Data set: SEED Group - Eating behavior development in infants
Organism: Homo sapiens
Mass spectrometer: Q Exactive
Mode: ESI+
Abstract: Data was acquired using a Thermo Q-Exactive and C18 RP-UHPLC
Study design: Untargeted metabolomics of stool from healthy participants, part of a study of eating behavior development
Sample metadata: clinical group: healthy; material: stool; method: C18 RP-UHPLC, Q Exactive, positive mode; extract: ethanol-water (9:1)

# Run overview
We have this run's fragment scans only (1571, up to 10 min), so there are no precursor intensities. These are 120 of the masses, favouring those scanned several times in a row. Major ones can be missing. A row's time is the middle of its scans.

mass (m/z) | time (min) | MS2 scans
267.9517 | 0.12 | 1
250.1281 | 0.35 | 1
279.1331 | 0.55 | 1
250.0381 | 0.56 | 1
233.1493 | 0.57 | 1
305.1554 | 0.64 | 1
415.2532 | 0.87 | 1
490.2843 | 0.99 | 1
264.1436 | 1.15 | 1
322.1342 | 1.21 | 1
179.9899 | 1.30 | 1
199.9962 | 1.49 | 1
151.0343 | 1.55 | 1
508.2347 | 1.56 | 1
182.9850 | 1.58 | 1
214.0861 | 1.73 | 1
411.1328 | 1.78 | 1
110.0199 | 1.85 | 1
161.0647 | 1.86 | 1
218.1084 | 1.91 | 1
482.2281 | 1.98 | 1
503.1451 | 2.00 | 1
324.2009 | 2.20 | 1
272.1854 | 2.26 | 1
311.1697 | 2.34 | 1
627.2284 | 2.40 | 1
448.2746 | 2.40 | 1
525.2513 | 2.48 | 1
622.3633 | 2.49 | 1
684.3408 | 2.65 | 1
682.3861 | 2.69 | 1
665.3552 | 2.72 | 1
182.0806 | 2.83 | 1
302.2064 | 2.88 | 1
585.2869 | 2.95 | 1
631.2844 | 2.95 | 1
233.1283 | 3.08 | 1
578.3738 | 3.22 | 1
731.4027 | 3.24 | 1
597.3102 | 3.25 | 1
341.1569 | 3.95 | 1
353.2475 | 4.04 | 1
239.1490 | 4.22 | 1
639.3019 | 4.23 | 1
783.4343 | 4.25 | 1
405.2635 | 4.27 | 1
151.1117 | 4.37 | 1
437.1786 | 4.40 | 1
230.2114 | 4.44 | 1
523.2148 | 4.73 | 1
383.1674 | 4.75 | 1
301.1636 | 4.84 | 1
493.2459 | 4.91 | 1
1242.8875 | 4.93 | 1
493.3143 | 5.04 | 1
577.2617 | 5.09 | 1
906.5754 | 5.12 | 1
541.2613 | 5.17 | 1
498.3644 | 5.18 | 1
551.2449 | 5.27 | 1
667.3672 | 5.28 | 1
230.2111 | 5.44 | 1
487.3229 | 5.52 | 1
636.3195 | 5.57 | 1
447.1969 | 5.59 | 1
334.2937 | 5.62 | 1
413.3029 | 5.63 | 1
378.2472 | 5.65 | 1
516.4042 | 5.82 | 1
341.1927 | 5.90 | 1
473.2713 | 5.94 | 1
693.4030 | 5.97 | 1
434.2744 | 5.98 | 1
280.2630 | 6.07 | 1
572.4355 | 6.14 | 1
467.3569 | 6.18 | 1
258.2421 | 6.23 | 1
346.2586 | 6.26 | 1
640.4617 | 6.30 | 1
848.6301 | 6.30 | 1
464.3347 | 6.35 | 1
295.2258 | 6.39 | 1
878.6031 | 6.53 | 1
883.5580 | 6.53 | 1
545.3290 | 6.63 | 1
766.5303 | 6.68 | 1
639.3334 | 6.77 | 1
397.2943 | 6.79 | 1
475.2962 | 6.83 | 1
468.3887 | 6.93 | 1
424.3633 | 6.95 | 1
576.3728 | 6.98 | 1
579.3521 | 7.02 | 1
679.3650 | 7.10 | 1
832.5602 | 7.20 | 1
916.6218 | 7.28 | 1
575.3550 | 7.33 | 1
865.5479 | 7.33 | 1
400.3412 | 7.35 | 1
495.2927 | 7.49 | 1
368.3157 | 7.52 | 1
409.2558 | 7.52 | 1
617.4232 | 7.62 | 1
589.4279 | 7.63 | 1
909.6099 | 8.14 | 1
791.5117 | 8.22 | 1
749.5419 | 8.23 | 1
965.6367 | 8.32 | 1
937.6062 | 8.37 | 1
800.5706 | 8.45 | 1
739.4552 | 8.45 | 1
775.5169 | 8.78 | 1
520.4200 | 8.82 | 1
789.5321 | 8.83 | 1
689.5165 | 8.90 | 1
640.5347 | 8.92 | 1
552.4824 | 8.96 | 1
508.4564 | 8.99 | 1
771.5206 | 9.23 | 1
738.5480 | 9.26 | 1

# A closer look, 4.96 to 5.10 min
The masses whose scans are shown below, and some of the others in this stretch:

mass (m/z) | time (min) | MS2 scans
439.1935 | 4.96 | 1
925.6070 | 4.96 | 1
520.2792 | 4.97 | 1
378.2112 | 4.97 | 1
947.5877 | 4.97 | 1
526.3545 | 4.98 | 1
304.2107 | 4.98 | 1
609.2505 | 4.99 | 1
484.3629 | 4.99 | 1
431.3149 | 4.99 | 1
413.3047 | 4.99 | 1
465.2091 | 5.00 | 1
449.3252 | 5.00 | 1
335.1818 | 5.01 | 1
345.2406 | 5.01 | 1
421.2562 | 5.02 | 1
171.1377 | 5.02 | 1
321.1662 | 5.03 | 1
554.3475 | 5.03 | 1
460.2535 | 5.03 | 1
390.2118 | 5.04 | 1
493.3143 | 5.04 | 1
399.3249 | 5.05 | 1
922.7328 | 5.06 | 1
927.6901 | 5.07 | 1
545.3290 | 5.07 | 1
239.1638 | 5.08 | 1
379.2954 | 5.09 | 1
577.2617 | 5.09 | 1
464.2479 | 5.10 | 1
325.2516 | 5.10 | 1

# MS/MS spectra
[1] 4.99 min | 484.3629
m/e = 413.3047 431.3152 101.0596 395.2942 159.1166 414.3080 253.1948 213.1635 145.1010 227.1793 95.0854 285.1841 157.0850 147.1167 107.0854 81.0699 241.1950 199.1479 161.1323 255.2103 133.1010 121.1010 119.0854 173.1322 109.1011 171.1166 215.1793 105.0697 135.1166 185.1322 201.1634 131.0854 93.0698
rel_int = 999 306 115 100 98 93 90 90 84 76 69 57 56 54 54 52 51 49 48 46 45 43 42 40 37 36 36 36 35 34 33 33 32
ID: C27H50NO6+; most likely C27H46O6 as [M+NH4]+. No structure assigned. Likely class: Steroids and steroid derivatives.
Chance of each structure for C27H46O6 [M+NH4]+: CC(CCC(O)C(C)C(=O)O)C1CCC2C3C(O)CC4CC(O)CCC4(C)C3CC(O)C12C 9%; CC(CCCC(CO)C(=O)O)C1CCC2C3C(O)CC4CC(O)CCC4(C)C3CC(O)C12C 8%; CC(CCCC(C)C1CCC2C3C(O)CC4CC(O)CC(O)C4(C)C3CC(O)C12C)C(=O)O 3%; not listed 80%
Annotated peaks: 431.3152 C27H43O4+; 413.3047 C27H41O3+; 395.2942 C27H39O2+; 255.2103 C19H27+; 253.1948 C19H25+; 241.1950 C18H25+; 227.1793 C17H23+; 213.1635 C16H21+; 199.1479 C15H19+; 161.1323 C12H17+; 159.1166 C12H15+; 157.0850 C8H13O3+; 147.1167 C11H15+; 145.1010 C11H13+; 121.1010 C9H13+; 119.0854 C9H11+; 107.0854 C8H11+; 101.0596 C5H9O2+; 95.0854 C7H11+; 81.0699 C6H9+

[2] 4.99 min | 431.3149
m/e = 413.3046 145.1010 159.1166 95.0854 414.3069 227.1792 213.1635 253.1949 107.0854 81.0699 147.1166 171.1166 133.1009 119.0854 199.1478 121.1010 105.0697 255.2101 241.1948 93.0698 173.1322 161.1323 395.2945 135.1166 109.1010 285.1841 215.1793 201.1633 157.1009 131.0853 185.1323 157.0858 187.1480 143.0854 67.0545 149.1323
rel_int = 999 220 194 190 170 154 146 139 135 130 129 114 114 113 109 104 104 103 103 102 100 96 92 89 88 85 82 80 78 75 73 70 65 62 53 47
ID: Elutes with scan 1, and the two masses fit one molecule, C27H46O6, as [M+NH4]+ there and [M+H-2H2O]+ here. That would make the ion C27H43O4+.
Annotated peaks: 413.3046 C27H41O3+; 395.2945 C27H39O2+; 285.1841 C19H25O2+; 255.2101 C19H27+; 253.1949 C19H25+; 241.1948 C18H25+; 227.1792 C17H23+; 215.1793 C16H23+; 213.1635 C16H21+; 201.1633 C15H21+; 199.1478 C15H19+; 187.1480 C14H19+; 185.1323 C14H17+; 173.1322 C13H17+; 171.1166 C13H15+; 161.1323 C12H17+; 159.1166 C12H15+; 157.1009 C12H13+; 157.0858 C8H13O3+; 149.1323 C11H17+; 147.1166 C11H15+; 145.1010 C11H13+; 143.0854 C11H11+; 135.1166 C10H15+; 131.0853 C10H11+; 121.1010 C9H13+; 119.0854 C9H11+; 109.1010 C8H13+; 107.0854 C8H11+; 105.0697 C8H9+; 95.0854 C7H11+; 93.0698 C7H9+; 81.0699 C6H9+; 67.0545 C5H7+

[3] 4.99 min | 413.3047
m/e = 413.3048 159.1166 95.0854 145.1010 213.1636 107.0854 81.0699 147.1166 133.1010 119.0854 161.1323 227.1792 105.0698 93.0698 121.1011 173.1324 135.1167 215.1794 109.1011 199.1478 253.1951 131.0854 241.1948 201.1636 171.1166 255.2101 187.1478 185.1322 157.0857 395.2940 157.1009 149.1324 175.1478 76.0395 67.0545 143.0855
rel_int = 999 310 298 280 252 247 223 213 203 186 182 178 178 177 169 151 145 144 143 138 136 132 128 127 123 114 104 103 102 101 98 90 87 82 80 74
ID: The ion is C27H41O3+. Likely class: Steroids and steroid derivatives.
Annotated peaks: 413.3048 C27H41O3+ (precursor); 395.2940 C27H39O2+; 255.2101 C19H27+; 253.1951 C19H25+; 241.1948 C18H25+; 227.1792 C17H23+; 215.1794 C16H23+; 213.1636 C16H21+; 201.1636 C15H21+; 199.1478 C15H19+; 187.1478 C14H19+; 185.1322 C14H17+; 175.1478 C13H19+; 173.1324 C13H17+; 171.1166 C13H15+; 161.1323 C12H17+; 159.1166 C12H15+; 157.1009 C12H13+; 157.0857 C8H13O3+; 149.1324 C11H17+; 147.1166 C11H15+; 145.1010 C11H13+; 143.0855 C11H11+; 135.1167 C10H15+; 131.0854 C10H11+; 121.1011 C9H13+; 119.0854 C9H11+; 109.1011 C8H13+; 107.0854 C8H11+; 105.0698 C8H9+; 95.0854 C7H11+; 93.0698 C7H9+; 81.0699 C6H9+; 67.0545 C5H7+

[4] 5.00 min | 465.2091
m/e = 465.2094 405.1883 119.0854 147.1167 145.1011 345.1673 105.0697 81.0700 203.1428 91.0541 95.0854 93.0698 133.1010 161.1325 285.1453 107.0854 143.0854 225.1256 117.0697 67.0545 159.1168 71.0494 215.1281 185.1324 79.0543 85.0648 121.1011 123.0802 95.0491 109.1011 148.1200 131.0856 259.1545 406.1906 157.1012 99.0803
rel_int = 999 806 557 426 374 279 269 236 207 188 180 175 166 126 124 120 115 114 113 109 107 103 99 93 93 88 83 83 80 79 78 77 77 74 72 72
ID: C22H34NaO9+; most likely C22H34O9 as [M+Na]+. No structure assigned.
Annotated peaks: 465.2094 C22H34NaO9+ (precursor); 405.1883 C20H30NaO7+; 345.1673 C18H26NaO5+; 285.1453 C16H22NaO3+; 259.1545 C13H23O5+; 225.1256 C14H18NaO+; 215.1281 C11H19O4+; 203.1428 C14H19O+; 185.1324 C14H17+; 161.1325 C12H17+; 159.1168 C12H15+; 157.1012 C12H13+; 147.1167 C11H15+; 145.1011 C11H13+; 143.0854 C11H11+; 131.0856 C10H11+; 123.0802 C8H11O+; 121.1011 C9H13+; 119.0854 C9H11+; 117.0697 C9H9+; 109.1011 C8H13+; 107.0854 C8H11+; 105.0697 C8H9+; 99.0803 C6H11O+; 95.0854 C7H11+; 95.0491 C6H7O+; 93.0698 C7H9+; 91.0541 C7H7+; 85.0648 C5H9O+; 81.0700 C6H9+; 79.0543 C6H7+; 71.0494 C4H7O+; 67.0545 C5H7+

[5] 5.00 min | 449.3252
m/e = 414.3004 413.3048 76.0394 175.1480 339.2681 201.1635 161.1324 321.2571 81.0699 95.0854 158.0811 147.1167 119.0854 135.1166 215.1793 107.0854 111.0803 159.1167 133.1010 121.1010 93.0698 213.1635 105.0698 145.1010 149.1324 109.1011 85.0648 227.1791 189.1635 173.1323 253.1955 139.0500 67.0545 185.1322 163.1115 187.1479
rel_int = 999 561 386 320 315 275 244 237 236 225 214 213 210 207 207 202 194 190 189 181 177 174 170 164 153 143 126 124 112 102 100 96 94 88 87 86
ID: Appears at about the same time as scan 1, and the two masses fit one molecule, C27H46O6, as [M+NH4]+ there and [M+H-H2O]+ here. That would make the ion C27H45O5+.
Annotated peaks: 413.3048 C27H41O3+; 339.2681 C24H35O+; 321.2571 C24H33+; 227.1791 C17H23+; 215.1793 C16H23+; 213.1635 C16H21+; 201.1635 C15H21+; 189.1635 C14H21+; 187.1479 C14H19+; 185.1322 C14H17+; 175.1480 C13H19+; 173.1323 C13H17+; 163.1115 C11H15O+; 161.1324 C12H17+; 159.1167 C12H15+; 149.1324 C11H17+; 147.1167 C11H15+; 145.1010 C11H13+; 135.1166 C10H15+; 121.1010 C9H13+; 119.0854 C9H11+; 111.0803 C7H11O+; 109.1011 C8H13+; 107.0854 C8H11+; 105.0698 C8H9+; 95.0854 C7H11+; 93.0698 C7H9+; 85.0648 C5H9O+; 81.0699 C6H9+; 67.0545 C5H7+

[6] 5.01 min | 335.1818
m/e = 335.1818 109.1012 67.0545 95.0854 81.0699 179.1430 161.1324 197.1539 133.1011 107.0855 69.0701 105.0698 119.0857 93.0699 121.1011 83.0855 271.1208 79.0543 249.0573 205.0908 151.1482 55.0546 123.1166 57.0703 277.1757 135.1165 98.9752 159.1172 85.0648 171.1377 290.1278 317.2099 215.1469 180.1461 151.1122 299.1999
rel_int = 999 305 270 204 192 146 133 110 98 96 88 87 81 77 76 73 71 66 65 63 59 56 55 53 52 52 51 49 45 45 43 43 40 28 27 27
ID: C17H28NaO5+; most likely C17H28O5 as [M+Na]+. No structure assigned. This ion alone may not settle the call.
Annotated peaks: 335.1818 C17H28NaO5+ (precursor); 277.1757 C15H26NaO3+; 197.1539 C12H21O2+; 179.1430 C12H19O+; 171.1377 C10H19O2+; 161.1324 C12H17+; 159.1172 C12H15+; 151.1482 C11H19+; 151.1122 C10H15O+; 135.1165 C10H15+; 123.1166 C9H15+; 121.1011 C9H13+; 119.0857 C9H11+; 109.1012 C8H13+; 107.0855 C8H11+; 105.0698 C8H9+; 95.0854 C7H11+; 93.0699 C7H9+; 85.0648 C5H9O+; 83.0855 C6H11+; 81.0699 C6H9+; 79.0543 C6H7+; 69.0701 C5H9+; 67.0545 C5H7+; 57.0703 C4H9+; 55.0546 C4H7+

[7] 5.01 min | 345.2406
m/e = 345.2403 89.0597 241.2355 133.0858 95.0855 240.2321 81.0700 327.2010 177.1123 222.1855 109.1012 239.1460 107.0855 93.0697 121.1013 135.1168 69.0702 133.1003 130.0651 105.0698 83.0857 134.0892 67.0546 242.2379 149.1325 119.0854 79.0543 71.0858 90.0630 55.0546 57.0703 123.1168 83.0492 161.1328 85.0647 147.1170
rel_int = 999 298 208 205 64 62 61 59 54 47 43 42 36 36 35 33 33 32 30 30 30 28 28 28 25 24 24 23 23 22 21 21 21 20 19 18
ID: Ion formula probably C22H33O3+. A better scan would help confirm this.
Annotated peaks: 345.2403 C22H33O3+ (precursor); 161.1328 C12H17+; 149.1325 C11H17+; 147.1170 C11H15+; 135.1168 C10H15+; 123.1168 C9H15+; 121.1013 C9H13+; 119.0854 C9H11+; 109.1012 C8H13+; 107.0855 C8H11+; 105.0698 C8H9+; 95.0855 C7H11+; 93.0697 C7H9+; 85.0647 C5H9O+; 83.0857 C6H11+; 83.0492 C5H7O+; 81.0700 C6H9+; 79.0543 C6H7+; 71.0858 C5H11+; 69.0702 C5H9+; 67.0546 C5H7+; 57.0703 C4H9+; 55.0546 C4H7+

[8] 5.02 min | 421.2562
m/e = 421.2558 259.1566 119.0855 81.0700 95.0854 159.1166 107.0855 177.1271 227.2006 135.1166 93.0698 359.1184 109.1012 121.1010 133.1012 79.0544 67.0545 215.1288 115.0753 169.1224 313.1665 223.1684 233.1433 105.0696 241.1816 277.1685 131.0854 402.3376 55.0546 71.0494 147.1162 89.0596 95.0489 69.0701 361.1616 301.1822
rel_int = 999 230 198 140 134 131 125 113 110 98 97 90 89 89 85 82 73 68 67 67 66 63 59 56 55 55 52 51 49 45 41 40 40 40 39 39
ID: C22H38NaO6+; most likely C22H38O6 as [M+Na]+. No structure assigned. A better scan would help confirm this.
Annotated peaks: 421.2558 C22H38NaO6+ (precursor); 227.2006 C14H27O2+; 223.1684 C14H23O2+; 177.1271 C12H17O+; 169.1224 C10H17O2+; 159.1166 C12H15+; 147.1162 C11H15+; 135.1166 C10H15+; 131.0854 C10H11+; 121.1010 C9H13+; 119.0855 C9H11+; 115.0753 C6H11O2+; 109.1012 C8H13+; 107.0855 C8H11+; 105.0696 C8H9+; 95.0854 C7H11+; 95.0489 C6H7O+; 93.0698 C7H9+; 81.0700 C6H9+; 79.0544 C6H7+; 71.0494 C4H7O+; 69.0701 C5H9+; 67.0545 C5H7+; 55.0546 C4H7+

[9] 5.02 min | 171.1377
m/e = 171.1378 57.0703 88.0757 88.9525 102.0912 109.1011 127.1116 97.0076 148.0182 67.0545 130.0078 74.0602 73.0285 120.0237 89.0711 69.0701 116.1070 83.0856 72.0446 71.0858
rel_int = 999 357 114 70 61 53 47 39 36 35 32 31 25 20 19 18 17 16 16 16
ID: The ion is C10H19O2+.
Annotated peaks: 171.1378 C10H19O2+ (precursor); 127.1116 C8H15O+; 109.1011 C8H13+; 83.0856 C6H11+; 73.0285 C3H5O2+; 71.0858 C5H11+; 69.0701 C5H9+; 67.0545 C5H7+; 57.0703 C4H9+

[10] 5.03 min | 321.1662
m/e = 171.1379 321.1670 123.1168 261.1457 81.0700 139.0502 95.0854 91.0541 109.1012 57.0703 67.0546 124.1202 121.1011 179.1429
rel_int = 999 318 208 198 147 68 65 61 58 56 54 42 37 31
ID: C16H26NaO5+; most likely C16H26O5 as [M+Na]+. No structure assigned.
Annotated peaks: 321.1670 C16H26NaO5+ (precursor); 261.1457 C14H22NaO3+; 171.1379 C10H19O2+; 123.1168 C9H15+; 109.1012 C8H13+; 95.0854 C7H11+; 91.0541 C7H7+; 81.0700 C6H9+; 67.0546 C5H7+; 57.0703 C4H9+

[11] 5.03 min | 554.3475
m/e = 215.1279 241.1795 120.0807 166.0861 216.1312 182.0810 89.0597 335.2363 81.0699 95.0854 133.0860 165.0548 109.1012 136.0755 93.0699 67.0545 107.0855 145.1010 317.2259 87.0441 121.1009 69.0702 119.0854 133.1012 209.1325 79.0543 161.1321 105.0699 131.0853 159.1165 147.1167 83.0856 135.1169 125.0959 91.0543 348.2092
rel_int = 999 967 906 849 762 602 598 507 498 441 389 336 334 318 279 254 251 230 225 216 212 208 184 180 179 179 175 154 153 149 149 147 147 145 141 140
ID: C33H48NO6+; most likely C33H47NO6 as [M+H]+. No structure assigned. Likely class: Steroids and steroid derivatives. A better scan would help confirm this.
Chance of each structure for C33H47NO6 [M+H]+: CC(CCC(=O)NC(Cc1ccccc1)C(=O)O)C1CCC2C3C(=O)CC4CC(O)CCC4(C)C3CC(O)C12C (in silico) 10%; not listed 90%
Annotated peaks: 348.2092 C24H28O2+•; 335.2363 C24H31O+; 317.2259 C24H29+; 241.1795 C14H25O3+; 215.1279 C11H19O4+; 209.1325 C16H17+; 182.0810 C9H12NO3+; 166.0861 C9H12NO2+; 165.0548 C9H9O3+; 161.1321 C12H17+; 159.1165 C12H15+; 147.1167 C11H15+; 145.1010 C11H13+; 136.0755 C8H10NO+; 135.1169 C10H15+; 131.0853 C10H11+; 125.0959 C8H13O+; 121.1009 C9H13+; 120.0807 C8H10N+; 119.0854 C9H11+; 109.1012 C8H13+; 107.0855 C8H11+; 105.0699 C8H9+; 95.0854 C7H11+; 93.0699 C7H9+; 91.0543 C7H7+; 87.0441 C4H7O2+; 83.0856 C6H11+; 81.0699 C6H9+; 79.0543 C6H7+; 69.0702 C5H9+; 67.0545 C5H7+

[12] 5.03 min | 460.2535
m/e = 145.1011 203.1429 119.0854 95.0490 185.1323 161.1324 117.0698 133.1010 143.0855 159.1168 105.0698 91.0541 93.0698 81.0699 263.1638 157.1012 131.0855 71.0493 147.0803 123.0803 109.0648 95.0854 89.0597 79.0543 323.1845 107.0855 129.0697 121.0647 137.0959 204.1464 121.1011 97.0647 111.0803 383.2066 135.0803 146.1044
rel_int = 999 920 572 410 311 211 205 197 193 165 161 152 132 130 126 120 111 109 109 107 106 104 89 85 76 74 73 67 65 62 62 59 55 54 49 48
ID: Elutes with scan 4, and together they fit one molecule, C22H34O9, as [M+Na]+ there and [M+NH4]+ here. So this ion is probably C22H38NO9+.
Annotated peaks: 383.2066 C20H31O7+; 323.1845 C18H27O5+; 263.1638 C16H23O3+; 203.1429 C14H19O+; 185.1323 C14H17+; 161.1324 C12H17+; 159.1168 C12H15+; 157.1012 C12H13+; 147.0803 C10H11O+; 145.1011 C11H13+; 143.0855 C11H11+; 137.0959 C9H13O+; 135.0803 C9H11O+; 131.0855 C10H11+; 129.0697 C10H9+; 123.0803 C8H11O+; 121.1011 C9H13+; 121.0647 C8H9O+; 119.0854 C9H11+; 117.0698 C9H9+; 111.0803 C7H11O+; 109.0648 C7H9O+; 107.0855 C8H11+; 105.0698 C8H9+; 97.0647 C6H9O+; 95.0854 C7H11+; 95.0490 C6H7O+; 93.0698 C7H9+; 91.0541 C7H7+; 89.0597 C4H9O2+; 81.0699 C6H9+; 79.0543 C6H7+; 71.0493 C4H7O+

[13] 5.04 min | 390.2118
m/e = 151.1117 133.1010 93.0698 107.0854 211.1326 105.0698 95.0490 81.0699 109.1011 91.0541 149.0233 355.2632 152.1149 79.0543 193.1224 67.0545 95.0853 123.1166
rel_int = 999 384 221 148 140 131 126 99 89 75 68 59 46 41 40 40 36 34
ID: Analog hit: Artesunate | CC1CCC2C(C)C(OC(=O)CCC(=O)O)OC3OC4(C)CCC1C32OO4 | [M+NH4]+ | delta -12.0000 | -C. Ion C18H32NO8+, neutral C18H28O8. The scaffold is a hypothesis.
Annotated peaks: 151.1117 C10H15O+; 123.1166 C9H15+; 109.1011 C8H13+; 107.0854 C8H11+; 105.0698 C8H9+; 95.0853 C7H11+; 95.0490 C6H7O+; 93.0698 C7H9+; 91.0541 C7H7+; 81.0699 C6H9+; 79.0543 C6H7+; 67.0545 C5H7+

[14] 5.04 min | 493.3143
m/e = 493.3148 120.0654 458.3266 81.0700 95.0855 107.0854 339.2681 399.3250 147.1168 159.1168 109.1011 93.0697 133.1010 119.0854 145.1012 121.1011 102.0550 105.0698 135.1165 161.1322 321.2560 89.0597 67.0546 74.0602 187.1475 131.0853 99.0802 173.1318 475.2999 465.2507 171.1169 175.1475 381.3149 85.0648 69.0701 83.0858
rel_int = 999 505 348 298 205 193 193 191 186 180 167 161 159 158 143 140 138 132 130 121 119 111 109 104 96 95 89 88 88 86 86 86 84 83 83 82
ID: Small ions: 173.1318 C13H17+, 171.1169 C13H15+, 161.1322 C12H17+, 159.1168 C12H15+, 147.1168 C11H15+, 145.1012 C11H13+, 135.1165 C10H15+, 131.0853 C10H11+, 121.1011 C9H13+, 120.0654 C4H10NO3+, 119.0854 C9H11+, 109.1011 C8H13+, 107.0854 C8H11+, 105.0698 C8H9+, 102.0550 C4H8NO2+, 95.0855 C7H11+, 93.0697 C7H9+, 89.0597 C4H9O2+, 85.0648 C5H9O+, 83.0858 C6H11+, 81.0700 C6H9+, 74.0602 C3H8NO+, 69.0701 C5H9+, 67.0546 C5H7+. No formula scored well. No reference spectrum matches.

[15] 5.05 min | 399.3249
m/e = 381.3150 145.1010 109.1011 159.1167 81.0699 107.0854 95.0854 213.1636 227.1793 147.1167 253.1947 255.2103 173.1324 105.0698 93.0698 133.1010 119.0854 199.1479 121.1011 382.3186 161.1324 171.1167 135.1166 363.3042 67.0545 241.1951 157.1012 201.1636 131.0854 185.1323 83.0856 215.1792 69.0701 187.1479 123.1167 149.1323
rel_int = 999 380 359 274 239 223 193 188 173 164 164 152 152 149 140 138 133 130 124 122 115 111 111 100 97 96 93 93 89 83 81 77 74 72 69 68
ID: The ion is C27H43O2+. Likely class: Steroids and steroid derivatives.
Annotated peaks: 381.3150 C27H41O+; 363.3042 C27H39+; 255.2103 C19H27+; 253.1947 C19H25+; 241.1951 C18H25+; 227.1793 C17H23+; 215.1792 C16H23+; 213.1636 C16H21+; 201.1636 C15H21+; 199.1479 C15H19+; 187.1479 C14H19+; 185.1323 C14H17+; 173.1324 C13H17+; 171.1167 C13H15+; 161.1324 C12H17+; 159.1167 C12H15+; 157.1012 C12H13+; 149.1323 C11H17+; 147.1167 C11H15+; 145.1010 C11H13+; 135.1166 C10H15+; 131.0854 C10H11+; 123.1167 C9H15+; 121.1011 C9H13+; 119.0854 C9H11+; 109.1011 C8H13+; 107.0854 C8H11+; 105.0698 C8H9+; 95.0854 C7H11+; 93.0698 C7H9+; 83.0856 C6H11+; 81.0699 C6H9+; 69.0701 C5H9+; 67.0545 C5H7+

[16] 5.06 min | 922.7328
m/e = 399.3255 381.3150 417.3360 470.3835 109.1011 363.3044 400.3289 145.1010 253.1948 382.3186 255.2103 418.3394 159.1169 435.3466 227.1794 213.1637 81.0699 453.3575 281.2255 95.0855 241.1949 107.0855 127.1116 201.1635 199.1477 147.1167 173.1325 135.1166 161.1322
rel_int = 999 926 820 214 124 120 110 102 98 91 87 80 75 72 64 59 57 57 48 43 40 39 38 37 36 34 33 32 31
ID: [2M+NH4]+ of C27H48O5; probably 5beta-cholestane-3alpha,7alpha,12alpha,24,26-pentol, CC(CO)C(O)CCC(C)C1CCC2C3C(O)CC4CC(O)CCC4(C)C3CC(O)C12C or a near isomer. Likely class: Steroids and steroid derivatives. This ion alone may not settle the call.
Annotated peaks: 470.3835 C27H52NO5+; 453.3575 C27H49O5+; 435.3466 C27H47O4+; 417.3360 C27H45O3+; 399.3255 C27H43O2+; 381.3150 C27H41O+; 363.3044 C27H39+; 281.2255 C21H29+; 255.2103 C19H27+; 253.1948 C19H25+; 241.1949 C18H25+; 227.1794 C17H23+; 213.1637 C16H21+; 159.1169 C12H15+; 145.1010 C11H13+; 109.1011 C8H13+; 95.0855 C7H11+; 81.0699 C6H9+

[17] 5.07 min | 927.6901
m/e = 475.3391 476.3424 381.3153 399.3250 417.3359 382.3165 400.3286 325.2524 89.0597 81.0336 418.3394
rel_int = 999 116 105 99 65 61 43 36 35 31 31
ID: Comes out with scan 16, and together they fit one molecule, C27H48O5, as [2M+NH4]+ there and [2M+Na]+ here. [2M+Na]+ of C27H48O5; a weak lead is 5beta-cholestane-3alpha,7alpha,12alpha,24,26-pentol, CC(CO)C(O)CCC(C)C1CCC2C3C(O)CC4CC(O)CCC4(C)C3CC(O)C12C or something close to it. Likely class: Steroids and steroid derivatives. This ion alone may not settle the call.
Annotated peaks: 417.3359 C27H45O3+; 381.3153 C27H41O+

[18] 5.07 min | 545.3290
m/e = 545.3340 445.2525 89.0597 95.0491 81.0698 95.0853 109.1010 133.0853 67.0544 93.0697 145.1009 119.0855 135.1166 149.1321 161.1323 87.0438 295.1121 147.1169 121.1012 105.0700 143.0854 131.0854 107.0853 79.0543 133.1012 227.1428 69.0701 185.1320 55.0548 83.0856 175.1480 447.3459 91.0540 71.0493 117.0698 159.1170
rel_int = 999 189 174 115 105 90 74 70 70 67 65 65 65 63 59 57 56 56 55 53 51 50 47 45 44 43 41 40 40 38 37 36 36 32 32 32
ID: Small ions: 161.1323 C12H17+, 159.1170 C12H15+, 149.1321 C11H17+, 147.1169 C11H15+, 145.1009 C11H13+, 143.0854 C11H11+, 135.1166 C10H15+, 131.0854 C10H11+, 121.1012 C9H13+, 119.0855 C9H11+, 117.0698 C9H9+, 109.1010 C8H13+, 107.0853 C8H11+, 105.0700 C8H9+, 95.0853 C7H11+, 95.0491 C6H7O+, 93.0697 C7H9+, 91.0540 C7H7+, 89.0597 C4H9O2+, 87.0438 C4H7O2+, 83.0856 C6H11+, 81.0698 C6H9+, 79.0543 C6H7+, 71.0493 C4H7O+, 69.0701 C5H9+, 67.0544 C5H7+, 55.0548 C4H7+. No formula scored well. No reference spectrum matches.

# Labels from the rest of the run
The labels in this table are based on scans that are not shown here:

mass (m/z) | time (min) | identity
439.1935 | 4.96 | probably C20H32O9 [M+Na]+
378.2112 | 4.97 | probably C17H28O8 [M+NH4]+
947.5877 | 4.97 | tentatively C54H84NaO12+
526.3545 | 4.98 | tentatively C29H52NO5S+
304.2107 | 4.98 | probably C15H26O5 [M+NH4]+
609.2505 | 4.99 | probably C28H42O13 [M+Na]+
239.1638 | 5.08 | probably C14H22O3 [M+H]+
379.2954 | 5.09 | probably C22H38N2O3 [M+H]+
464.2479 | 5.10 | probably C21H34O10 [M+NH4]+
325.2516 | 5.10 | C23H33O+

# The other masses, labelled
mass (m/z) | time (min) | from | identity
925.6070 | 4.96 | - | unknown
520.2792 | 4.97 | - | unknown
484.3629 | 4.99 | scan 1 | probably C27H46O6 [M+NH4]+
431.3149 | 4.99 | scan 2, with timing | probably [M+H-2H2O]+ of the molecule that gives 484.3629 (C27H46O6)
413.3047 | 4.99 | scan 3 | C27H41O3+
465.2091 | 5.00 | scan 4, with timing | probably [M+Na]+ of the molecule that gives 460.2535 (C22H34O9)
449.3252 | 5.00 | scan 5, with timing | probably [M+H-H2O]+ of the molecule that gives 484.3629 (C27H46O6)
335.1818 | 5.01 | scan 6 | probably C17H28O5 [M+Na]+
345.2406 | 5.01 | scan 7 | tentatively C22H33O3+
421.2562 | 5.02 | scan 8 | probably C22H38O6 [M+Na]+
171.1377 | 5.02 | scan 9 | C10H19O2+
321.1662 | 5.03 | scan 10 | probably C16H26O5 [M+Na]+
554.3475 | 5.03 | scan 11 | probably C33H47NO6 [M+H]+
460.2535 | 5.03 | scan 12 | probably C22H34O9 [M+NH4]+
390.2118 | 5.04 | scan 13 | probably C18H28O8 [M+NH4]+
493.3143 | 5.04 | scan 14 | unknown
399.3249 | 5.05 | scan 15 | C27H43O2+
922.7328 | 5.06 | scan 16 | likely 5beta-cholestane-3alpha,7alpha,12alpha,24,26-pentol or an isomer, C27H48O5 [2M+NH4]+
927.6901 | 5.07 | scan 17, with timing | probably [2M+Na]+ of the molecule that gives 922.7328 (C27H48O5)
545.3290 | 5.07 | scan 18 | unknown
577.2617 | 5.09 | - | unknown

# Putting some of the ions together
- At 4.99 min, 3 masses probably come from one molecule, C27H46O6: 484.3629 [M+NH4]+, 449.3252 [M+H-H2O]+ and 431.3149 [M+H-2H2O]+.
- At 5.03 min, 2 masses probably come from one molecule, C22H34O9: 460.2535 [M+NH4]+ and 465.2091 [M+Na]+.
- At 5.06 min, 2 masses probably come from one molecule, likely 5beta-cholestane-3alpha,7alpha,12alpha,24,26-pentol or an isomer (C27H48O5): 922.7328 [2M+NH4]+ and 927.6901 [2M+Na]+.